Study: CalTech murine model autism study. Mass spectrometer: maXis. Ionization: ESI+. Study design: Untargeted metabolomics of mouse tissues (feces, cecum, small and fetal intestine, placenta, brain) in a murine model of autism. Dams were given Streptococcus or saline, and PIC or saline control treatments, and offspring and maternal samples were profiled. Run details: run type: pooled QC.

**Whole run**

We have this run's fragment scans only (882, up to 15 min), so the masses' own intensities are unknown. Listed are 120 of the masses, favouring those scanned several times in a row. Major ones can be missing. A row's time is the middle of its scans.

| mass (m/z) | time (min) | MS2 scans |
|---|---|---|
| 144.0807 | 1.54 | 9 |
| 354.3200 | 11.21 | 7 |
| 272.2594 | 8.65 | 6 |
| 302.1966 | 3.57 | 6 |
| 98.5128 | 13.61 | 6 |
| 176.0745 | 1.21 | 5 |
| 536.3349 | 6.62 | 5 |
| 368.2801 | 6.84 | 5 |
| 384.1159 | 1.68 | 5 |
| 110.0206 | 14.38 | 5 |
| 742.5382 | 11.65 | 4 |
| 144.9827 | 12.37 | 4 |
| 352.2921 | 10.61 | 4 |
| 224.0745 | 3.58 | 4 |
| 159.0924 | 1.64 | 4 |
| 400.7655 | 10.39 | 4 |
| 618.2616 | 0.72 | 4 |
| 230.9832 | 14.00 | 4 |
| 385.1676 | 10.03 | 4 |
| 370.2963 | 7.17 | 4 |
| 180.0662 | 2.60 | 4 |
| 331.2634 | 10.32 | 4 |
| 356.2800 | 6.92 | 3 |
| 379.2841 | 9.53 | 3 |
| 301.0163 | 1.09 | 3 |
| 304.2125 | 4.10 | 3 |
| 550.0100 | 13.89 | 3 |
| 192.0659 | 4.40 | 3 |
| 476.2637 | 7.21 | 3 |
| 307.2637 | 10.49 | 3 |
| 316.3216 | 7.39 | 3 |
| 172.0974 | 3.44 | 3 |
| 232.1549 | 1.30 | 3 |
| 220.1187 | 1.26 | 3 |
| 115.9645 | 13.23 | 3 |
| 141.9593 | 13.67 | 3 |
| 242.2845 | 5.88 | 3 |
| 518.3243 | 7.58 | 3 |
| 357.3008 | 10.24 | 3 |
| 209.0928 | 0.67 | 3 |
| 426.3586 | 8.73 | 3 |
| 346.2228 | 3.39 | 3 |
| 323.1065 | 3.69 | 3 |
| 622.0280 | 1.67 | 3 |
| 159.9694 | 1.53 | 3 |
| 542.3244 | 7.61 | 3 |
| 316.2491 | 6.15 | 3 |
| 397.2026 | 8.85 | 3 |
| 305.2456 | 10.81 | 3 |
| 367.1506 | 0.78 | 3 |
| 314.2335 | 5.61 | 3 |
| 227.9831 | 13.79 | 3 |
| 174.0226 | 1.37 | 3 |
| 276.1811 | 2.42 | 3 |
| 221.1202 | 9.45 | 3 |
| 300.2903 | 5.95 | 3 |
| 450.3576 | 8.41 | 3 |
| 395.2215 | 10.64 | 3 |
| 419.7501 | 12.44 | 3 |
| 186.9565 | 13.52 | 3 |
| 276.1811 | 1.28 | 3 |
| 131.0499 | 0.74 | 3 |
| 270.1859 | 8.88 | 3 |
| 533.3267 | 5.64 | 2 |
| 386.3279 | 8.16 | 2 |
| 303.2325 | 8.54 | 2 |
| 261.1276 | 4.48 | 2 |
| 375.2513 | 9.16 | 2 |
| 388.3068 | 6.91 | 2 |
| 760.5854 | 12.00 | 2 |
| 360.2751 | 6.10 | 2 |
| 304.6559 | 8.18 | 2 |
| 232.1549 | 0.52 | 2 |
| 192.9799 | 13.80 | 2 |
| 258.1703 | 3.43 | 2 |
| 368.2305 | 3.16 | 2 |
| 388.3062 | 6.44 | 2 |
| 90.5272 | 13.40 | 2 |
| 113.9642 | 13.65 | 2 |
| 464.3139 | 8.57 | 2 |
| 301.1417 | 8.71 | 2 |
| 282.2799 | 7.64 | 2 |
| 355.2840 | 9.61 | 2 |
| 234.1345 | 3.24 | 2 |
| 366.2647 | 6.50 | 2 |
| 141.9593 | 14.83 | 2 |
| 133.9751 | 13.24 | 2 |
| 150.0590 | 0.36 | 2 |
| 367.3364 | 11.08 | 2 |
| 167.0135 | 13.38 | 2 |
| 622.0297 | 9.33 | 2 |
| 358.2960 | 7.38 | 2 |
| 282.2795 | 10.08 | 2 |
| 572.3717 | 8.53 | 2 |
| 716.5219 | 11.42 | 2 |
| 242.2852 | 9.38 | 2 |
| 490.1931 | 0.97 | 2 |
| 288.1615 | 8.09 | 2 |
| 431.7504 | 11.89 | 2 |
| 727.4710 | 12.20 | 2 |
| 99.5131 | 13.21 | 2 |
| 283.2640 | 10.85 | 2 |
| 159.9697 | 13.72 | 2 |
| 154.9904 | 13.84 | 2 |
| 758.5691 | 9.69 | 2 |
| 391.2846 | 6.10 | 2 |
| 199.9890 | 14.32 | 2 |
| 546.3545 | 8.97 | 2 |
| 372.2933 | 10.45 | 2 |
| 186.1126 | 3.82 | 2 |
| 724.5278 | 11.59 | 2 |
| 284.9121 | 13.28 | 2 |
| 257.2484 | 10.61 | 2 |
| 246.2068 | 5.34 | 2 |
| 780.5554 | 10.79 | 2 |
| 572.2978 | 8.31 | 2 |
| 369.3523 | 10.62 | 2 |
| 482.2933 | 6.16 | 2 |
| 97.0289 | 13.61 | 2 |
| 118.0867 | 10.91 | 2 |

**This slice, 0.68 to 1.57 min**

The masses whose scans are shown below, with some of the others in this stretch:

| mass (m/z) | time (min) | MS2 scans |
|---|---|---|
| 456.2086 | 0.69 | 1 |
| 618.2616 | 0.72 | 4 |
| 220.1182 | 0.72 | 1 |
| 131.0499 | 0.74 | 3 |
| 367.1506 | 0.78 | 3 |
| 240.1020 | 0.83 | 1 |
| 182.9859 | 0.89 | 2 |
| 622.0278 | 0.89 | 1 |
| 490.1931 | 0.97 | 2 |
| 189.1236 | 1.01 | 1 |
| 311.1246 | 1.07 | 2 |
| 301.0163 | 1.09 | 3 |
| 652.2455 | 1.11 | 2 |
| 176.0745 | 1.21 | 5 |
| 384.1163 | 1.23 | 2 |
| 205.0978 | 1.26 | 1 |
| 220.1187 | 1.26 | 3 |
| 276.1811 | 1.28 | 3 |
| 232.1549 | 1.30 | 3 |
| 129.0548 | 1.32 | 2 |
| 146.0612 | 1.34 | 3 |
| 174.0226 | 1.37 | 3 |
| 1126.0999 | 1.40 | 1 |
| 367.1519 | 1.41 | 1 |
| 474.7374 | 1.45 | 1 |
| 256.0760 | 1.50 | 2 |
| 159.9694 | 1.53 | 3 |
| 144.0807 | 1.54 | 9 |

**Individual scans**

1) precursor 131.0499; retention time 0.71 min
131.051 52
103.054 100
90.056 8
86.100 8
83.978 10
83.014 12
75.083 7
The ion is C9H7O+. A better scan would help confirm this. Confidence 0.98.
Peaks: 131.051: precursor | 103.054: C8H7+

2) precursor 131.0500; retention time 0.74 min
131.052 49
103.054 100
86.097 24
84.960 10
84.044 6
Mass differences fit CO to 103.054. Fragments with one fitting formula: 103.054 C8H7+.

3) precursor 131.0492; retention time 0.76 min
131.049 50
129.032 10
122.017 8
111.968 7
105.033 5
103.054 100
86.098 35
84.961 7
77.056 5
Mass differences fit CO to 103.054. Fragments with one fitting formula: 103.054 C8H7+.

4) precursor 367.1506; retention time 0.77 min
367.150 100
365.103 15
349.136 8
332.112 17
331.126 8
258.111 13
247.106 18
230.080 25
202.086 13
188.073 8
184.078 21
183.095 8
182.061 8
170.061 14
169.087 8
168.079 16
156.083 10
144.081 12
Best ion formula, uncertain: C17H23N2O7+.

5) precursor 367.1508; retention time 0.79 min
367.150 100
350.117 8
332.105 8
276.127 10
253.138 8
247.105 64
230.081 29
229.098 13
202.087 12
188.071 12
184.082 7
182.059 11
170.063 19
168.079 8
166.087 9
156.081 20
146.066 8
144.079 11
C17H23N2O7+; most likely C17H22N2O7 as [M+H]+. No structure assigned. Confidence 0.77.
Structure candidates for C17H22N2O7 [M+H]+, most likely first: Tryptophan 2-C-mannoside, NC(Cc1c(C2OC(CO)C(O)C(O)C2O)[nH]c2ccccc12)C(=O)O: 0.14 | other: 0.86
Peaks: 230.081: C10H14O6+• | 229.098: C13H13N2O2+ | 202.087: C12H12NO2+ | 188.071: C11H10NO2+ | 184.082: C5H14NO6+ | 182.059: C9H10O4+• | 168.079: C9H12O3+• | 166.087: C9H12NO2+ | 156.081: C11H10N+

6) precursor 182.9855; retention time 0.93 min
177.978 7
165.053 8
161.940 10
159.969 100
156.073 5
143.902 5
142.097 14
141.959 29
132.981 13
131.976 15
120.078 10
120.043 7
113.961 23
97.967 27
Likely inorganic or metal-containing ion. Confidence 0.80.

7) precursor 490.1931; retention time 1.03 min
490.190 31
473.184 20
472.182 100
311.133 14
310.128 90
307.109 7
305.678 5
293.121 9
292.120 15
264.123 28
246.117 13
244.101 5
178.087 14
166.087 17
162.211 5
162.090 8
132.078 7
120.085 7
C21H32NO12+; most likely C21H31NO12 as [M+H]+. No structure assigned. Confidence 0.96.
Peaks: 490.190: precursor | 472.182: C21H30NO11+ | 310.128: C15H20NO6+ | 292.120: C15H18NO5+ | 264.123: C14H18NO4+ | 178.087: C10H12NO2+ | 166.087: C9H12NO2+

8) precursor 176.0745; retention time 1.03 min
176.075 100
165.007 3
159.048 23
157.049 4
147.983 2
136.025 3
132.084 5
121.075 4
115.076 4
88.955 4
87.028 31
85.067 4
Best ion formula, uncertain: C7H14NO2S+. A better scan would help confirm this.

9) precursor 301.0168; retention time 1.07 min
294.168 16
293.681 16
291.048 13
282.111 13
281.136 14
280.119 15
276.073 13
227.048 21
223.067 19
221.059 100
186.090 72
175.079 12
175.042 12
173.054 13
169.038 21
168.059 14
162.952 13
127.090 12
Mass differences fit SO3 to 221.059.

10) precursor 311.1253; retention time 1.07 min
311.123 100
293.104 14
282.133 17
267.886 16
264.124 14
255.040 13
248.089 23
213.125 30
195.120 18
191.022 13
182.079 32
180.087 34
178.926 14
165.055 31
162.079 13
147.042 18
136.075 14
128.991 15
No confident match or formula.

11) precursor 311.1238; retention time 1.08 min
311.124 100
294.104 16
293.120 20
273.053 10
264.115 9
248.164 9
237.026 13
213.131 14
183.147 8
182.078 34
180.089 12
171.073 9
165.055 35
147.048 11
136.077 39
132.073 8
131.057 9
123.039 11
[M+H]+ of C14H18N2O6; probably Glutamyltyrosine, NC(CCC(=O)NC(Cc1ccc(O)cc1)C(=O)O)C(=O)O or a near isomer.

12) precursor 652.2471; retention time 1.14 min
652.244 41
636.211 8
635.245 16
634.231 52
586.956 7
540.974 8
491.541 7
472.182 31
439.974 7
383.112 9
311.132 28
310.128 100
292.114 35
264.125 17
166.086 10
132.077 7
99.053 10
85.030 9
Best ion formula, uncertain: C27H42NO17+. Confidence 0.78.
Peaks: 652.244: precursor | 635.245: C27H41NO16+• | 472.182: C21H30NO11+ | 292.114: C22H14N+ | 264.125: C14H18NO4+ | 85.030: C4H5O2+

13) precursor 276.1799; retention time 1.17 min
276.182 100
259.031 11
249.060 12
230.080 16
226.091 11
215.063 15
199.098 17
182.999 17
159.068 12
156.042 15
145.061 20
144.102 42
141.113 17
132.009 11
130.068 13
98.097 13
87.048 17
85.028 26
CAR 6:0;O, C13H25NO5, [M+H]+; acylcarnitine by its class-specific fragments. Only the carbons, unsaturation and extra oxygens of the chain are known.
Peaks: 276.182: precursor | 199.098: C10H15O4+ | 144.102: C7H14NO2+ | 98.097: C6H12N+

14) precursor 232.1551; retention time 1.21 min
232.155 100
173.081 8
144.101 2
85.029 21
The ion is C11H22NO4+. Confidence 1.00.
Peaks: 232.155: precursor | 173.081: C8H13O4+ | 85.029: C4H5O2+

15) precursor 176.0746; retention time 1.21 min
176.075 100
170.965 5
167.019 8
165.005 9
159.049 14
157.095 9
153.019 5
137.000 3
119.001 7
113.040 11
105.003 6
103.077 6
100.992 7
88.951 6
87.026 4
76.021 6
The ion is C7H14NO2S+. A better scan would help confirm this.

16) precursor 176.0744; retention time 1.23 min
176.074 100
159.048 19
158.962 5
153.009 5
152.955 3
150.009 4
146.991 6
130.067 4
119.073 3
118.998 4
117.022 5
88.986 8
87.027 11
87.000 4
The ion is C7H14NO2S+.

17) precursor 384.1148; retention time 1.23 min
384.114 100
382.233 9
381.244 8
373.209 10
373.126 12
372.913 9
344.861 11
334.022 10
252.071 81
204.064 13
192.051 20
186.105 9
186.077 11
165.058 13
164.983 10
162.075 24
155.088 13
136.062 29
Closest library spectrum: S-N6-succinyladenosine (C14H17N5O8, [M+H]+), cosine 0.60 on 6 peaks; too weak to name it.

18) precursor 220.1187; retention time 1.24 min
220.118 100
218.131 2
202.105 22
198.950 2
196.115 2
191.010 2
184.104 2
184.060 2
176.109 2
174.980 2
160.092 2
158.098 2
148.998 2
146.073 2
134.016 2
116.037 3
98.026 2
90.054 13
The ion is C9H18NO5+.

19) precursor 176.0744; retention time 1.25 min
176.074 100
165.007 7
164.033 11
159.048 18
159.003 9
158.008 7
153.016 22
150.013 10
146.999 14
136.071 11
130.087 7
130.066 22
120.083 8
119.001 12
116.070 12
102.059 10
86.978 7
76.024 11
The ion is C7H14NO2S+. A better scan would help confirm this.

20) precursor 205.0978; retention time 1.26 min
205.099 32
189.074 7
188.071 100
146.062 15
C11H13N2O2+; most likely C11H12N2O2 as [M+H]+. No structure assigned. A better scan would help confirm this. Confidence 0.85.
Structure candidates for C11H12N2O2 [M+H]+, most likely first: 2-(1H-indol-3-ylmethylamino)acetic acid, O=C(O)CNCc1c[nH]c2ccccc12: 0.11 | Tryptophan, NC(Cc1c[nH]c2ccccc12)C(=O)O: 0.05 | other: 0.84
Peaks: 205.099: precursor | 188.071: C11H10NO2+ | 146.062: C9H8NO+

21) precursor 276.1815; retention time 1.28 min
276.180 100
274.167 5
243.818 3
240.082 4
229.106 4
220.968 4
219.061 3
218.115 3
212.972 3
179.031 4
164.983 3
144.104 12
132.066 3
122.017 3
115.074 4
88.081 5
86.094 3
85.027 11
Fragments with one fitting formula: 132.066 C5H10NO3+.

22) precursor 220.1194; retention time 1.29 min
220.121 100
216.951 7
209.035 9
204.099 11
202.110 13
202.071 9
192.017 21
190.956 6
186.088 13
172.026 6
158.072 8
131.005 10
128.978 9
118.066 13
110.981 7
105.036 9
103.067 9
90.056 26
Mass differences fit H2O to 202.110. Fragments with one fitting formula: 158.072 C9H8N3+, 90.056 C3H8NO2+.

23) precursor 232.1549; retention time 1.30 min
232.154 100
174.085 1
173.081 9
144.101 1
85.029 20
Lipid CAR 4:0 (C11H21NO4, [M+H]+), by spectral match.
Peaks: 232.154: precursor | 173.081: C8H13O4+ | 85.029: C4H5O2+

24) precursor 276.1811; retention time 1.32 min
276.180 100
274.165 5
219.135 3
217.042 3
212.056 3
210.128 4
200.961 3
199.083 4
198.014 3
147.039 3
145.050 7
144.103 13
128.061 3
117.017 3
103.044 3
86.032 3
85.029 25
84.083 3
acylcarnitine; CAR 6:0;O; C13H25NO5; [M+H]+.
Peaks: 276.180: precursor | 145.050: C6H9O4+ | 144.103: C7H14NO2+ | 85.029: C4H5O2+

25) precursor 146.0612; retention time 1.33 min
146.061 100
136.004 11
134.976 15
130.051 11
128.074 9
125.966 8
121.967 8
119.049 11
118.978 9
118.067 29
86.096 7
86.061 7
Mass differences fit CO to 118.067. Fragments with one fitting formula: 118.067 C8H8N+.

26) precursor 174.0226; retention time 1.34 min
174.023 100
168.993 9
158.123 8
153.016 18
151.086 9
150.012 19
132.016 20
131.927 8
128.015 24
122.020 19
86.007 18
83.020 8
Best ion formula, uncertain: C6H8NO3S+. This spectrum alone may not be enough to confirm it.

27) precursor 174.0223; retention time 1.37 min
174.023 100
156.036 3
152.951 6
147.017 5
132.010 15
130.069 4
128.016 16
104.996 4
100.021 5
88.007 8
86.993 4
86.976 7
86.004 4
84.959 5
Best ion formula, uncertain: C6H8NO3S+. This spectrum alone may not be enough to confirm it.

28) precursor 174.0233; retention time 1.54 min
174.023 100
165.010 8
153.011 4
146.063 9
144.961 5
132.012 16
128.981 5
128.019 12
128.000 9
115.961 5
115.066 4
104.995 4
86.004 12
Best ion formula, uncertain: C6H8NO3S+. This spectrum alone may not be enough to confirm it.

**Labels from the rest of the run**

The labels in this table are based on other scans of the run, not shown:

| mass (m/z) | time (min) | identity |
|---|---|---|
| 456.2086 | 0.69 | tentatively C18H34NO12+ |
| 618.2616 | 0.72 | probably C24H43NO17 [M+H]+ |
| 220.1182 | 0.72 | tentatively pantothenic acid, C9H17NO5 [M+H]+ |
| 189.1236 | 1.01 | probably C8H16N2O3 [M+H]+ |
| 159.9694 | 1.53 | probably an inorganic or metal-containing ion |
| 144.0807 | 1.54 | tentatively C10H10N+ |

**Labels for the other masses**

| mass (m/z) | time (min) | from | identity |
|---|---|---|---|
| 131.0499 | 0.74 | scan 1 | probably C9H7O+ |
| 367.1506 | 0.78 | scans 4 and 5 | probably C17H22N2O7 [M+H]+ |
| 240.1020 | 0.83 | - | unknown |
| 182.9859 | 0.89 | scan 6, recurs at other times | probably an inorganic or metal-containing ion (perhaps background, or a peak's tail) |
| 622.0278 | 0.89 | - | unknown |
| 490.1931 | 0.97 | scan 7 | probably C21H31NO12 [M+H]+ |
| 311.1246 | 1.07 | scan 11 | likely Glutamyltyrosine or an isomer, C14H18N2O6 [M+H]+ |
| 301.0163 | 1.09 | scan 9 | unknown |
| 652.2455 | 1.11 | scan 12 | tentatively C27H42NO17+ |
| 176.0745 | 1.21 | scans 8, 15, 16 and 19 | tentatively C7H14NO2S+ |
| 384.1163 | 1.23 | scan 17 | unknown |
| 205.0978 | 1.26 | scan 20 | probably C11H12N2O2 [M+H]+ |
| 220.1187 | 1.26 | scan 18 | probably C9H18NO5+ |
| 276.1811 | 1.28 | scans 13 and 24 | CAR 6:0;O, C13H25NO5 [M+H]+ |
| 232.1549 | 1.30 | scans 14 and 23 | putatively CAR 4:0, C11H21NO4 [M+H]+ |
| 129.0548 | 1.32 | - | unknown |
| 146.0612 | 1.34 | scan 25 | unknown |
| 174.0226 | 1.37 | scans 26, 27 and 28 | tentatively C6H8NO3S+ |
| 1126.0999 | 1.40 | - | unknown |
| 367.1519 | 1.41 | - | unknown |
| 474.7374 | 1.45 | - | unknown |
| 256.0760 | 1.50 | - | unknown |